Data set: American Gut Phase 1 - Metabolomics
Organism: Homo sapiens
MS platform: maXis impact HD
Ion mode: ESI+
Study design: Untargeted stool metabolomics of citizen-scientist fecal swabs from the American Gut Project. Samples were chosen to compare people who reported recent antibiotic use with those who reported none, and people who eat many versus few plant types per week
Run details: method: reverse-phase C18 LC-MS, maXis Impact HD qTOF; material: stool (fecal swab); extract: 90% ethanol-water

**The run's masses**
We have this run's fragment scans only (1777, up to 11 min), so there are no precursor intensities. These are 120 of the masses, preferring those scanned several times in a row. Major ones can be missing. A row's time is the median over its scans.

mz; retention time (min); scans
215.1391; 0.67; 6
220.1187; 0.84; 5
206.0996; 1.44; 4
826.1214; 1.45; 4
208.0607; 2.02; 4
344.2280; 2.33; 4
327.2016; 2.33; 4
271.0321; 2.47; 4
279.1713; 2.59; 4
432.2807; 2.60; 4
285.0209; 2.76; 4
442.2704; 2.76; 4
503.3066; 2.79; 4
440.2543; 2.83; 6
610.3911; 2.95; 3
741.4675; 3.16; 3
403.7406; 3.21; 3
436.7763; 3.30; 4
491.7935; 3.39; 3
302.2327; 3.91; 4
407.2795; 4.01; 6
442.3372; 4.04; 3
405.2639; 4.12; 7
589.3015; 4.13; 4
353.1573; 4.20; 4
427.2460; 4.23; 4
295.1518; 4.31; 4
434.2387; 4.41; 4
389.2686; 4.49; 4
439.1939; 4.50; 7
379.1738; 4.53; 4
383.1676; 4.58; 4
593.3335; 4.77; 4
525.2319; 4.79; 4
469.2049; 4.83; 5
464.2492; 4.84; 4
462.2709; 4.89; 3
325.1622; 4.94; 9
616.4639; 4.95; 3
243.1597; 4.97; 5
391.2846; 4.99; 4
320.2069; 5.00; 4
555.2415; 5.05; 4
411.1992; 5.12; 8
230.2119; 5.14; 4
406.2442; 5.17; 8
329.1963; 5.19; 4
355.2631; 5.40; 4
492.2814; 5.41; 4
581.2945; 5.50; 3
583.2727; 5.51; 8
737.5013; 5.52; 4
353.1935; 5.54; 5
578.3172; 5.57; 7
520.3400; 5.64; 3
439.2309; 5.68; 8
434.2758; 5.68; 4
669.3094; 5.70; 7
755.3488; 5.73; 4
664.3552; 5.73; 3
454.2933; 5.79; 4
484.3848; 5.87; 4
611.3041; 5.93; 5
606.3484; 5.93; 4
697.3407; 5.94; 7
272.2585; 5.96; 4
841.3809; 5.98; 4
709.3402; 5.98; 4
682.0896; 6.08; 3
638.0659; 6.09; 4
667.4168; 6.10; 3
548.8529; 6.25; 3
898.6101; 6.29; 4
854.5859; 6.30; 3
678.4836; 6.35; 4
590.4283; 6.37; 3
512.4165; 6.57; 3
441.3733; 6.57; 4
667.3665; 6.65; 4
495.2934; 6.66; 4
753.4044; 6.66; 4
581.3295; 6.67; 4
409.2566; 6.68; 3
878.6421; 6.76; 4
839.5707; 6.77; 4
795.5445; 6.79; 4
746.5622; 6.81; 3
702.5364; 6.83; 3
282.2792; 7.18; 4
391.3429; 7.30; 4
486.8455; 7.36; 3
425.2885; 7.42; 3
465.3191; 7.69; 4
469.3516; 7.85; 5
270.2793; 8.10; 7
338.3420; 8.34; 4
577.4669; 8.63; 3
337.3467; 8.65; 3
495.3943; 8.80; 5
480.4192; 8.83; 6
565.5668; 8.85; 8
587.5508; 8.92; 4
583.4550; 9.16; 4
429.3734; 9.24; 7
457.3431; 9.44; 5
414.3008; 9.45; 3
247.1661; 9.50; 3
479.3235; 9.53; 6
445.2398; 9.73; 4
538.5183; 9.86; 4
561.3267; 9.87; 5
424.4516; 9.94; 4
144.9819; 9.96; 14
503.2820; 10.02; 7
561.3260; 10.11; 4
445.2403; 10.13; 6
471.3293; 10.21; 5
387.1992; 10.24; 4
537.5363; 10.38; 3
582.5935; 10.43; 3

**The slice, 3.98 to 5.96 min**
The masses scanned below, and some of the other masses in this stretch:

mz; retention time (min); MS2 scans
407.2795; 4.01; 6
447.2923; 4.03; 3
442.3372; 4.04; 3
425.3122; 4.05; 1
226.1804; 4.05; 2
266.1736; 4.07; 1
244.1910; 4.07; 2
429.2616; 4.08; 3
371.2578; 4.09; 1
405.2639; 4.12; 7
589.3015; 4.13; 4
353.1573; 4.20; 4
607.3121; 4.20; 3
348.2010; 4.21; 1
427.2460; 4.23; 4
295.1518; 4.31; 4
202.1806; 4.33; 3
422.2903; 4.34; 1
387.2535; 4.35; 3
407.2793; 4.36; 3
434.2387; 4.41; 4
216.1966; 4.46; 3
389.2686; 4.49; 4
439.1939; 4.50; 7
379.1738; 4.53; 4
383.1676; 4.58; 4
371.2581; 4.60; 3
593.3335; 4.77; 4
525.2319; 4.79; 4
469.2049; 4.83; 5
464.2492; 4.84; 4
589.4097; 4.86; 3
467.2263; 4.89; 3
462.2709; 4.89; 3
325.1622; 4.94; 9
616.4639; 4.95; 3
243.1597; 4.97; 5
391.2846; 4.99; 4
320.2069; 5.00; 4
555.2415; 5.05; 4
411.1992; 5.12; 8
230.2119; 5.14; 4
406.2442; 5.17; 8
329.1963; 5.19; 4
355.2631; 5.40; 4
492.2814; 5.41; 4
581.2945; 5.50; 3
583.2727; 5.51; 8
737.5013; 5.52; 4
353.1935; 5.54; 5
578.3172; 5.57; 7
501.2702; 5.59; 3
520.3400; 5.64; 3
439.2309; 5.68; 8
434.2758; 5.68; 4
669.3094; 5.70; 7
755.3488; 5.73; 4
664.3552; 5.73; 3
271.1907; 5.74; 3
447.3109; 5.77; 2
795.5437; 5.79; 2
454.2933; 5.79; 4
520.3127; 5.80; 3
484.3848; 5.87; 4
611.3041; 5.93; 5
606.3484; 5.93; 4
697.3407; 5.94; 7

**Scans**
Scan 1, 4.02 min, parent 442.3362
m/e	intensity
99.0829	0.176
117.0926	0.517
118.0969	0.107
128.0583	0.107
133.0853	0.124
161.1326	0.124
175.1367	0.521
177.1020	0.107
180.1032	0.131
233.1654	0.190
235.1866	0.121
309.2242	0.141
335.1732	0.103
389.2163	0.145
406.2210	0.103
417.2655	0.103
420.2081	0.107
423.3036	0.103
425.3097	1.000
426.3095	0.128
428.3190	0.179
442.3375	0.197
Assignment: Best ion formula, uncertain: C21H48NO8+. This scan alone may not settle the call.

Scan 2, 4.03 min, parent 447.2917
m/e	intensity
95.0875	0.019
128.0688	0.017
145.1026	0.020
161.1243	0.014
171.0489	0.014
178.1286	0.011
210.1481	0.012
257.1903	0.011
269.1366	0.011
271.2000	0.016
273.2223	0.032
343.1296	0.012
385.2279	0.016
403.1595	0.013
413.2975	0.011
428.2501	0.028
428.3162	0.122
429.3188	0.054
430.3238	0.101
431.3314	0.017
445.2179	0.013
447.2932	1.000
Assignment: Best ion formula, uncertain: C21H44NaO8+. This ion alone may not settle the call.

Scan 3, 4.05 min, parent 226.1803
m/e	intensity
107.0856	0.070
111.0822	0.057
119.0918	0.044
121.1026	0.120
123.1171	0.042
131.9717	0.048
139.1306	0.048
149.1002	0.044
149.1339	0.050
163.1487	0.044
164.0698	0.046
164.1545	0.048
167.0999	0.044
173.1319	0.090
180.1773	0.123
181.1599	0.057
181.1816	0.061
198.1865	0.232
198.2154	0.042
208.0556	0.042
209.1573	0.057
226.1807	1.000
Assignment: Composition C13H24NO2+; not identified further.

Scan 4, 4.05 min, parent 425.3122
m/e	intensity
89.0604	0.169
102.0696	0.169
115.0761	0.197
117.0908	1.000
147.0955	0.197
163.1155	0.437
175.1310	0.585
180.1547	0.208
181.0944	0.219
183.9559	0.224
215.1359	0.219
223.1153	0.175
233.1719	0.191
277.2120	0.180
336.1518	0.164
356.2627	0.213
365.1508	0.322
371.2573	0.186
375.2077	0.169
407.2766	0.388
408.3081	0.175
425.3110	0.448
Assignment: Best ion formula, uncertain: C21H45O8+. This scan alone may not settle the call.

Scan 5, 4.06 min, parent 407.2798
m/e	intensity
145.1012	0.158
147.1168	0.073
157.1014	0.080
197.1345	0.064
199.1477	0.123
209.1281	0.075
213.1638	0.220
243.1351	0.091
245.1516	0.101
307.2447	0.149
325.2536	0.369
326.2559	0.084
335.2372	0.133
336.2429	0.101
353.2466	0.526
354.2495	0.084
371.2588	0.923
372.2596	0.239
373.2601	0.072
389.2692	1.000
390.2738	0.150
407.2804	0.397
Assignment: Tentative: 3-alpha-7-beta-12-keto (C24H38O5, [M+H]+), CC(CCC(=O)O)C1CCC2C3C(O)CC4CC(O)CCC4(C)C3CC(=O)C12C, or a close isomer. Belongs to Steroids and steroid derivatives.
Peak assignments:
- 407.2804 precursor
- 389.2692 C24H37O4+
- 371.2588 C24H35O3+
- 353.2466 C24H33O2+
- 335.2372 C24H31O+
- 325.2536 C23H33O+
- 213.1638 C16H21+
- 199.1477 C15H19+
- 157.1014 C12H13+
- 147.1168 C11H15+
- 145.1012 C11H13+

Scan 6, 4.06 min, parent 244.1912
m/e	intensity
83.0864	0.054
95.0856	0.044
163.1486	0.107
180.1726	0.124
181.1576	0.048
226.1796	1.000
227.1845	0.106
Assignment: Ion C13H26NO3+, likely [M+H]+ of C13H25NO3; structure open. This scan alone may not settle the call. (p = 0.84).
Ranked candidates for C13H25NO3 [M+H]+:
- N-Undecanoylglycine, CCCCCCCCCCC(=O)NCC(=O)O: 30%
- something else: 70%
Peak assignments:
- 226.1796 C13H24NO2+
- 163.1486 C12H19+
- 95.0856 C7H11+
- 83.0864 C6H11+

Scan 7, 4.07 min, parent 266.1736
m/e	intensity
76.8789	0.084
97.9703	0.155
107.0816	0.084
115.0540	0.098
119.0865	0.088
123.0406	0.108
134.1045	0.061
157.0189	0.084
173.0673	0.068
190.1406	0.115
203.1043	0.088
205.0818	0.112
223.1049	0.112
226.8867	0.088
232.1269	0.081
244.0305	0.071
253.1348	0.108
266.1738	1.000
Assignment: Elutes with scan 6, and the two masses fit one molecule, C13H25NO3, as [M+H]+ there and [M+Na]+ here. That would make the ion C13H25NNaO3+.

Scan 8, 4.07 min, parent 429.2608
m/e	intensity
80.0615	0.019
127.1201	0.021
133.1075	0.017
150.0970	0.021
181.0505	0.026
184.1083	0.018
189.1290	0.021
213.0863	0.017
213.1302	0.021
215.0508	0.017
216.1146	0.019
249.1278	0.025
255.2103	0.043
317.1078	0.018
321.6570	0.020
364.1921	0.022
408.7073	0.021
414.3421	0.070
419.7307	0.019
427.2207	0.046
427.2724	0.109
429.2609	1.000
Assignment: Comes out with scan 5, and the two masses fit one molecule, C24H38O5, as [M+H]+ there and [M+Na]+ here. That would make the ion C24H38NaO5+.

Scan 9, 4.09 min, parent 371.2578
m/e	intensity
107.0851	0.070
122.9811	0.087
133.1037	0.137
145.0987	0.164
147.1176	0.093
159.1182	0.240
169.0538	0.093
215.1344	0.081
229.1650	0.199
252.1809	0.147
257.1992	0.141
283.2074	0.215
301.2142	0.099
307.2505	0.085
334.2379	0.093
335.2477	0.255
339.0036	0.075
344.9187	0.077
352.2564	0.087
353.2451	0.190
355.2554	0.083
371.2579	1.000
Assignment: Best ion formula, uncertain: C24H35O3+. Possibly formed in the source.

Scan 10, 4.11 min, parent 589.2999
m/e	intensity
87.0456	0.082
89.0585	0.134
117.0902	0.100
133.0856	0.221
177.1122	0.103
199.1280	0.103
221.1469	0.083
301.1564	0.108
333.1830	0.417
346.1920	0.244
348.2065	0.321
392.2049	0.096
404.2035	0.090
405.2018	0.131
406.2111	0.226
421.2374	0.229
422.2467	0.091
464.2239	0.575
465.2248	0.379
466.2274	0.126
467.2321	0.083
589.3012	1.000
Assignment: Ion C33H41N4O6+, likely [M+H]+ of C33H40N4O6; structure open. (p = 0.72). Class: Tetrapyrroles and derivatives.
Ranked candidates for C33H40N4O6 [M+H]+:
- CC=C1C(=CC2=NC(=Cc3[nH]c(CC4NC(=O)C(CC)=C4C)c(C)c3CCC(=O)O)C(CCC(=O)O)=C2C)NC(=O)C1C (in silico): 10%
- something else: 90%
Peak assignments:
- 589.3012 precursor
- 465.2248 C26H31N3O5+•
- 464.2239 C31H30NO3+
- 405.2018 C21H29N2O6+
- 392.2049 C19H28N4O5+•
- 348.2065 C22H26N3O+
- 346.1920 C22H24N3O+
- 333.1830 C18H25N2O4+
- 301.1564 C17H21N2O3+

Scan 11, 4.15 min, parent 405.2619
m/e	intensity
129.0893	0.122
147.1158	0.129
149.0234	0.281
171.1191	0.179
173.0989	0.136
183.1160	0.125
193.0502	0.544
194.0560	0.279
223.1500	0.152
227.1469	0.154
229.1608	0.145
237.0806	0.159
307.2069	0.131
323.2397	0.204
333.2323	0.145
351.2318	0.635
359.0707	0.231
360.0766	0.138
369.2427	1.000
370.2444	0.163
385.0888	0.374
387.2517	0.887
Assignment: Ion C24H37O5+, likely [M+H]+ of C24H36O5; structure open. (p = 0.80). Class: Steroids and steroid derivatives.
Ranked candidates for C24H36O5 [M+H]+:
- 2beta,3beta-Dihydroxy-6-oxo-5alpha-chol-7-en-24-oic acid, CC(CCC(=O)O)C1CCC2C3=CC(=O)C4CC(O)C(O)CC4(C)C3CCC21C: 8%
- 3alpha-Hydroxy-1,7-dioxo-5beta-cholan-24-oic Acid, CC(CCC(=O)O)C1CCC2C3C(=O)CC4CC(O)CC(=O)C4(C)C3CCC12C: 5%
- 3alpha,11-Dihydroxy-12-oxo-5beta-chol-9(11)-en-24-oic Acid, CC(CCC(=O)O)C1CCC2C3CCC4CC(O)CCC4(C)C3=C(O)C(=O)C12C: 4%
- something else: 83%
Peak assignments:
- 387.2517 C24H35O4+
- 369.2427 C24H33O3+
- 351.2318 C24H31O2+
- 307.2069 C22H27O+
- 193.0502 C10H9O4+
- 183.1160 C14H15+
- 149.0234 C8H5O3+

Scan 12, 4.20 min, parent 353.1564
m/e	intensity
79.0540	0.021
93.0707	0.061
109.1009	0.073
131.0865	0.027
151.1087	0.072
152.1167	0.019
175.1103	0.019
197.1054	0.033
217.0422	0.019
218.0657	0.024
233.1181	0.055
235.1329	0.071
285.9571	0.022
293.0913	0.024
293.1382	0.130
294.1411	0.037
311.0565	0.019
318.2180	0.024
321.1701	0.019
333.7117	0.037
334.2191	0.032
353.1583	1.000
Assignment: Best ion formula, uncertain: C16H26NaO7+. (p = 0.80).
Peak assignments:
- 353.1583 precursor
- 235.1329 C14H19O3+
- 233.1181 C14H17O3+
- 175.1103 C10H16NaO+
- 151.1087 C8H16NaO+
- 131.0865 C10H11+
- 109.1009 C8H13+
- 93.0707 C7H9+
- 79.0540 C6H7+

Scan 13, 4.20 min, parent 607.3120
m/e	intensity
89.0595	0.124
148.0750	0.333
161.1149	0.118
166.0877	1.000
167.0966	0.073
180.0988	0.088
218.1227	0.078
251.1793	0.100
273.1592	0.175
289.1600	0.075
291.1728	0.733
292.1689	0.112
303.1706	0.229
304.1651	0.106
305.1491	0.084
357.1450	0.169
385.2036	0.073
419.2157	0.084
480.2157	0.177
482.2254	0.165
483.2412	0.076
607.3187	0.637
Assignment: Low-mass fragments fit 89.0595 C4H9O2+. No confident formula. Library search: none.

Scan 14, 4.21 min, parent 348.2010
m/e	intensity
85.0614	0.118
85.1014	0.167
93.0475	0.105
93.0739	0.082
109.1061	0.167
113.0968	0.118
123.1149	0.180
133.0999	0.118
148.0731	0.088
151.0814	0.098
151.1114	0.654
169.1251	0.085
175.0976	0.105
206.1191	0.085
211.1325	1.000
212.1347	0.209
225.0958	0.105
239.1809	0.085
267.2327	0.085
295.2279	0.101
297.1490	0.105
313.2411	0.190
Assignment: Best ion formula, uncertain: C16H30NO7+. (p = 0.86).
Ranked candidates for C16H26O7 [M+NH4]+:
- Picrocrocin, CC1=C(C=O)C(C)(C)CC(OC2OC(CO)C(O)C(O)C2O)C1: 25%
- Schizonepetoside C, CC(COC1OC(CO)C(O)C(O)C1O)=C1CCC(C)CC1=O: 13%
- CC1=CCC(C)C(C)(OC2OC(CO)C(O)C(O)C2O)CC1=O: 3%
- something else: 59%
Peak assignments:
- 211.1325 C12H19O3+
- 175.0976 C8H15O4+
- 151.1114 C10H15O+
- 113.0968 C7H13O+
- 85.1014 C6H13+

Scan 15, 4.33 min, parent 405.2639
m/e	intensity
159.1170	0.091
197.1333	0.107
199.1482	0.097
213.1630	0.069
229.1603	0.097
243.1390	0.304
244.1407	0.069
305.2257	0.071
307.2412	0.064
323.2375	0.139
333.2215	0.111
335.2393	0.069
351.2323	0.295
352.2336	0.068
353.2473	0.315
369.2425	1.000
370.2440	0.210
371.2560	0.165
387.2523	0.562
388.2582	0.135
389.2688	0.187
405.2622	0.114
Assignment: Composition C24H37O5+; not identified further. (p = 1.00). Class: Steroids and steroid derivatives.
Peak assignments:
- 405.2622 precursor
- 387.2523 C24H35O4+
- 369.2425 C24H33O3+
- 351.2323 C24H31O2+
- 333.2215 C24H29O+
- 323.2375 C23H31O+
- 307.2412 C23H31+
- 305.2257 C23H29+
- 243.1390 C16H19O2+
- 229.1603 C16H21O+
- 213.1630 C16H21+
- 199.1482 C15H19+
- 197.1333 C15H17+
- 159.1170 C12H15+

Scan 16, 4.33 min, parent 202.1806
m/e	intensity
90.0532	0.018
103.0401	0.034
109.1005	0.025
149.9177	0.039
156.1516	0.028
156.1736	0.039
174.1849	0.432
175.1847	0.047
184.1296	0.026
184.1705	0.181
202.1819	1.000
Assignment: Ion C11H24NO2+, likely [M+H]+ of C11H23NO2; structure open. (p = 0.95).
Ranked candidates for C11H23NO2 [M+H]+:
- CCCCCCCCN(C=O)CCO (in silico): 18%
- something else: 82%
Peak assignments:
- 202.1819 precursor
- 184.1705 C11H22NO+
- 174.1849 C10H24NO+
- 109.1005 C8H13+

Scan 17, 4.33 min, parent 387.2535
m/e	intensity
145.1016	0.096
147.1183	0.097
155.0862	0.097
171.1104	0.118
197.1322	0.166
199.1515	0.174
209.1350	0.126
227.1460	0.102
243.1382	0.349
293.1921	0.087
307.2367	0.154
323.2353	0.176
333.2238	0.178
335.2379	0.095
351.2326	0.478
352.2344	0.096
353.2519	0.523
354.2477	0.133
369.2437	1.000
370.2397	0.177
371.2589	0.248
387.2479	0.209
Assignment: Composition C24H35O4+; not identified further. (p = 0.99). Class: Steroids and steroid derivatives. Possibly formed in the source.
Peak assignments:
- 369.2437 C24H33O3+
- 351.2326 C24H31O2+
- 333.2238 C24H29O+
- 293.1921 C21H25O+
- 243.1382 C16H19O2+
- 197.1322 C15H17+
- 155.0862 C12H11+
- 145.1016 C11H13+

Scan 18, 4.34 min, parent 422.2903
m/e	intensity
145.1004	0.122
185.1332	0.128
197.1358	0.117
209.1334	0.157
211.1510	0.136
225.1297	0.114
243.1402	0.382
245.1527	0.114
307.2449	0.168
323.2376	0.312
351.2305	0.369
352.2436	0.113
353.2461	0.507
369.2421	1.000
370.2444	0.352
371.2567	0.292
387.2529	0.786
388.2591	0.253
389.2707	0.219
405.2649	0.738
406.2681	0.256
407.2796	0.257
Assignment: Likely 3a-7,12-diketo-cholanic-acid, CC(CCC(=O)O)C1CCC2C3C(=O)CC4CC(O)CCC4(C)C3CC(=O)C12C or a close isomer (C24H36O5, [M+NH4]+). (p = 0.73). Class: Steroids and steroid derivatives.
Ranked candidates for C24H36O5 [M+NH4]+:
- 3a-7,12-diketo-cholanic-acid, CC(CCC(=O)O)C1CCC2C3C(=O)CC4CC(O)CCC4(C)C3CC(=O)C12C: 38%
- 3alpha-Hydroxy-1,7-dioxo-5beta-cholan-24-oic Acid, CC(CCC(=O)O)C1CCC2C3C(=O)CC4CC(O)CC(=O)C4(C)C3CCC12C: 6%
- CC12CCC(O)CC1CC(=O)C1(C)C2CC(=O)C2(C)C(CCCC(=O)O)CCC21: 3%
- something else: 53%
Peak assignments:
- 405.2649 C24H37O5+
- 387.2529 C24H35O4+
- 369.2421 C24H33O3+
- 351.2305 C24H31O2+
- 323.2376 C23H31O+
- 245.1527 C16H21O2+
- 209.1334 C16H17+
- 185.1332 C14H17+

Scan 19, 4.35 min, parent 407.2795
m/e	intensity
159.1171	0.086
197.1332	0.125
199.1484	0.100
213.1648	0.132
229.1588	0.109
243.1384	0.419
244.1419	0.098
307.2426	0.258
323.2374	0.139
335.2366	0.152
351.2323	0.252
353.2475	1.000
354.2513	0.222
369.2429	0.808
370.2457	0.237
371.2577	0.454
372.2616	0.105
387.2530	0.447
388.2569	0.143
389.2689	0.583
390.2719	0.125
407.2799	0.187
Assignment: Composition C24H39O5+; not identified further. (p = 1.00). Class: Steroids and steroid derivatives.
Peak assignments:
- 407.2799 precursor
- 389.2689 C24H37O4+
- 371.2577 C24H35O3+
- 353.2475 C24H33O2+
- 335.2366 C24H31O+
- 323.2374 C23H31O+
- 307.2426 C23H31+
- 229.1588 C16H21O+
- 213.1648 C16H21+
- 199.1484 C15H19+
- 197.1332 C15H17+
- 159.1171 C12H15+

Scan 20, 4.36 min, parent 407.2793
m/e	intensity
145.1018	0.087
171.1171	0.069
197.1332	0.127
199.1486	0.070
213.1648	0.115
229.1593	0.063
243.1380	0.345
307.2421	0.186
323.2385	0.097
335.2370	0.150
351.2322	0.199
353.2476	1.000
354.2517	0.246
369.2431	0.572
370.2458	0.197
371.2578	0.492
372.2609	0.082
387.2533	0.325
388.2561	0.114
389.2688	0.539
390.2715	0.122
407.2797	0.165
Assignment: Composition C24H39O5+; not identified further. (p = 1.00). Class: Steroids and steroid derivatives.
Peak assignments:
- 407.2797 precursor
- 389.2688 C24H37O4+
- 371.2578 C24H35O3+
- 353.2476 C24H33O2+
- 335.2370 C24H31O+
- 323.2385 C23H31O+
- 307.2421 C23H31+
- 229.1593 C16H21O+
- 213.1648 C16H21+
- 199.1486 C15H19+
- 197.1332 C15H17+
- 171.1171 C13H15+
- 145.1018 C11H13+

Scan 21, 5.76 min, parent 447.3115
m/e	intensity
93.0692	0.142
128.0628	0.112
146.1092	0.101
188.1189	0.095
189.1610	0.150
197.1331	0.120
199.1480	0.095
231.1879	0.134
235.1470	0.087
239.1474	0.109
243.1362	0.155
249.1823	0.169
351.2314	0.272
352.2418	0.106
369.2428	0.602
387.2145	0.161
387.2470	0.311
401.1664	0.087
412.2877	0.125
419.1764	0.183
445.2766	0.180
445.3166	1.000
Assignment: Best ion formula, uncertain: C27H43O5+. Some main peaks are unassigned, so the spectrum may be mixed.

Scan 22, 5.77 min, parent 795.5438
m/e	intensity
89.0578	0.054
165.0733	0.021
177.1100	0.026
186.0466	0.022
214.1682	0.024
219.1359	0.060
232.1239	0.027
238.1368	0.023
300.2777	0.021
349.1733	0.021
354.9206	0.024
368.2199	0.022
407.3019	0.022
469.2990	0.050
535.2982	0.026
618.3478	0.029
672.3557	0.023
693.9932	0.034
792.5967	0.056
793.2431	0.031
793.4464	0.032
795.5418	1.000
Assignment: Best ion formula, uncertain: C39H80NaO14+. This ion alone may not settle the call.

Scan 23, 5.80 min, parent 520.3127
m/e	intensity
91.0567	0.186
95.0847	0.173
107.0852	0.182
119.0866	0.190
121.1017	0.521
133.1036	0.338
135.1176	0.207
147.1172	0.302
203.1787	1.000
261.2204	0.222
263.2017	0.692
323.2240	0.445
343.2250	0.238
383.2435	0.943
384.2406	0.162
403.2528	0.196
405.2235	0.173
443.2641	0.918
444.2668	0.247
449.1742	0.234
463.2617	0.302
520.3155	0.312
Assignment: Composition C25H46NO10+; not identified further. This scan alone may not settle the call. (p = 0.94).
Peak assignments:
- 520.3155 precursor
- 443.2641 C23H39O8+
- 384.2406 C20H34NO6+
- 383.2435 C21H35O6+
- 323.2240 C19H31O4+
- 263.2017 C17H27O2+
- 261.2204 C18H29O+
- 203.1787 C15H23+
- 147.1172 C11H15+
- 135.1176 C10H15+
- 121.1017 C9H13+
- 119.0866 C9H11+
- 107.0852 C8H11+
- 95.0847 C7H11+

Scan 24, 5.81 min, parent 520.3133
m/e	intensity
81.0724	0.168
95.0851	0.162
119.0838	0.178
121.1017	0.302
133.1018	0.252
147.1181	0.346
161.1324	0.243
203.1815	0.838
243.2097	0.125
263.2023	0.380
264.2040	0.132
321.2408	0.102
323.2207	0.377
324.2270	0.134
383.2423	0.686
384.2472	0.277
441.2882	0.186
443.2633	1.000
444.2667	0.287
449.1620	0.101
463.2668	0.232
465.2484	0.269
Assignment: Composition C25H46NO10+; not identified further. This scan alone may not settle the call. (p = 0.94).
Peak assignments:
- 443.2633 C23H39O8+
- 441.2882 C24H41O7+
- 383.2423 C21H35O6+
- 323.2207 C19H31O4+
- 263.2023 C17H27O2+
- 243.2097 C18H27+
- 161.1324 C12H17+
- 121.1017 C9H13+
- 95.0851 C7H11+

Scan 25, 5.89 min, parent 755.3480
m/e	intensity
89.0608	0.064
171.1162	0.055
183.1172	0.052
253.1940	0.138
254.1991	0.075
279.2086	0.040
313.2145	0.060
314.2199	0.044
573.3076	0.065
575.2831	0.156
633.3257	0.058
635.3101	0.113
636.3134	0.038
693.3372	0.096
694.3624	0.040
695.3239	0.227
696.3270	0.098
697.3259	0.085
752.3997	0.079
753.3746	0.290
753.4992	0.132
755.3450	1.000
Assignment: Best ion formula, uncertain: C35H56NaO16+. This spectrum alone may not be enough to confirm it. (p = 0.56).
Peak assignments:
- 755.3450 precursor
- 695.3239 C33H52NaO14+
- 693.3372 C32H53O16+
- 635.3101 C33H47O12+
- 575.2831 C29H44NaO10+
- 313.2145 C19H30NaO2+
- 183.1172 C14H15+
- 171.1162 C13H15+
- 89.0608 C4H9O2+

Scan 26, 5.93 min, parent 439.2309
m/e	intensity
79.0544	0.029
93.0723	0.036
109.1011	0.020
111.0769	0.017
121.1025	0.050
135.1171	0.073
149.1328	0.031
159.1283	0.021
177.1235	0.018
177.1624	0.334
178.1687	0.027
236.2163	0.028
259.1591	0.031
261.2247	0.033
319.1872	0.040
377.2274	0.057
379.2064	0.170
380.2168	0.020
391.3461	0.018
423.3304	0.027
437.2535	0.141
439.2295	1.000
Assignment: Best ion formula, uncertain: C21H36NaO8+. This scan alone may not settle the call.

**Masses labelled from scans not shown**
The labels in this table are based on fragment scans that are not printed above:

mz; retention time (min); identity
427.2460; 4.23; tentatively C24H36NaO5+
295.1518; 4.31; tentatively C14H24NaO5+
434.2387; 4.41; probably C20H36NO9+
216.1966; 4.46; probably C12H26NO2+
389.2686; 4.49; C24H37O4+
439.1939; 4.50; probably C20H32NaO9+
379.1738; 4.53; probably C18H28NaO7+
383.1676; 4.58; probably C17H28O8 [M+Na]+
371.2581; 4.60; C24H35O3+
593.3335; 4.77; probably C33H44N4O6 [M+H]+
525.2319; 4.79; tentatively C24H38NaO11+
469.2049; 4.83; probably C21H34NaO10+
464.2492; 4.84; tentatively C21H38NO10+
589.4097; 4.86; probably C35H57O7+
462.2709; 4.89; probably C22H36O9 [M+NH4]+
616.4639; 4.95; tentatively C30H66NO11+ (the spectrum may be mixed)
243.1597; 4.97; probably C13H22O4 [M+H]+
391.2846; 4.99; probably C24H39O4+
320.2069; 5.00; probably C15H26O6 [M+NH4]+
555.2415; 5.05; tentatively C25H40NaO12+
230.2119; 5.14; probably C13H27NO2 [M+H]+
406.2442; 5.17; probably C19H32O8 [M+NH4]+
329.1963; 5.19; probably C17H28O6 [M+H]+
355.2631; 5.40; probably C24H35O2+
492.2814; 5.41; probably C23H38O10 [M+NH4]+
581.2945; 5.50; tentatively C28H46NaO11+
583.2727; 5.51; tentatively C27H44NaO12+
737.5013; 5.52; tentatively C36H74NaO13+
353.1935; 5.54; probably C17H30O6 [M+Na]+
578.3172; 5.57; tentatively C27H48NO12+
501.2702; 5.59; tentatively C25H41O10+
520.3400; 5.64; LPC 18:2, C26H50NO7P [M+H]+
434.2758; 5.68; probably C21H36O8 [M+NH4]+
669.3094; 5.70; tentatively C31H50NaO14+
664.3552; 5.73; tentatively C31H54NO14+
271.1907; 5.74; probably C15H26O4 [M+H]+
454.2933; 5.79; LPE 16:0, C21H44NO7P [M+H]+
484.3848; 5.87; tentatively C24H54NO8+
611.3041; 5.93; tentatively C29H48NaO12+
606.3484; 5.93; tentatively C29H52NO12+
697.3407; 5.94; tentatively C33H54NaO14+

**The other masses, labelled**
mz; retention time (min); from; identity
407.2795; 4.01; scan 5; tentatively 3-alpha-7-beta-12-keto or an isomer, C24H38O5 [M+H]+
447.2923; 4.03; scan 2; tentatively C21H44NaO8+
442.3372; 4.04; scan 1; tentatively C21H48NO8+
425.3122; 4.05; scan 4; tentatively C21H45O8+
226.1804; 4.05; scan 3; probably C13H24NO2+
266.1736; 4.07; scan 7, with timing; probably [M+Na]+ of the molecule that gives 244.1910 (C13H25NO3)
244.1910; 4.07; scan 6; probably C13H25NO3 [M+H]+
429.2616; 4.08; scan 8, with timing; probably [M+Na]+ of the molecule that gives 407.2795 (tentatively 3-alpha-7-beta-12-keto or an isomer)
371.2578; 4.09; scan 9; tentatively C24H35O3+
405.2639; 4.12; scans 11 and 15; probably C24H36O5 [M+H]+
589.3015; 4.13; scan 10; probably C33H40N4O6 [M+H]+
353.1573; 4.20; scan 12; tentatively C16H26NaO7+
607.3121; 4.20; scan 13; no label
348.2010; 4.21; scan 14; tentatively C16H30NO7+
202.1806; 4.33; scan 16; probably C11H23NO2 [M+H]+
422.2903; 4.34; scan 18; likely 3a-7,12-diketo-cholanic-acid or an isomer, C24H36O5 [M+NH4]+
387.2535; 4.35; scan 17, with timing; probably [M+H-H2O]+ of the molecule that gives 422.2903 (likely 3a-7,12-diketo-cholanic-acid or an isomer)
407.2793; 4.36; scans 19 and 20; C24H39O5+
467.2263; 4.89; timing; probably [M+Na]+ of the molecule that gives 462.2709 (C22H36O9)
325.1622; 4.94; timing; probably [M+Na]+ of the molecule that gives 320.2069 (C15H26O6)
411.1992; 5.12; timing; probably [M+Na]+ of the molecule that gives 406.2442 (C19H32O8)
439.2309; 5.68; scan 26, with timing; probably [M+Na]+ of the molecule that gives 434.2758 (C21H36O8)
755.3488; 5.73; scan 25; tentatively C35H56NaO16+
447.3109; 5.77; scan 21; tentatively C27H43O5+ (the spectrum may be mixed)
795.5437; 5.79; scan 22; tentatively C39H80NaO14+
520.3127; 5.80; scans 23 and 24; probably C25H46NO10+

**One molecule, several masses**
- At 4.01 min, 2 masses probably come from one molecule, tentatively 3-alpha-7-beta-12-keto or an isomer (C24H38O5): 407.2795 [M+H]+ and 429.2616 [M+Na]+.
- At 4.07 min, 2 masses probably come from one molecule, C13H25NO3: 244.1910 [M+H]+ and 266.1736 [M+Na]+.
- At 4.34 min, 2 masses probably come from one molecule, likely 3a-7,12-diketo-cholanic-acid or an isomer (C24H36O5): 422.2903 [M+NH4]+ and 387.2535 [M+H-H2O]+.
- At 4.89 min, 2 masses probably come from one molecule, C22H36O9: 462.2709 [M+NH4]+ and 467.2263 [M+Na]+.
- At 5.00 min, 2 masses probably come from one molecule, C15H26O6: 320.2069 [M+NH4]+ and 325.1622 [M+Na]+.
- At 5.17 min, 2 masses probably come from one molecule, C19H32O8: 406.2442 [M+NH4]+ and 411.1992 [M+Na]+.
- At 5.68 min, 2 masses probably come from one molecule, C21H36O8: 434.2758 [M+NH4]+ and 439.2309 [M+Na]+.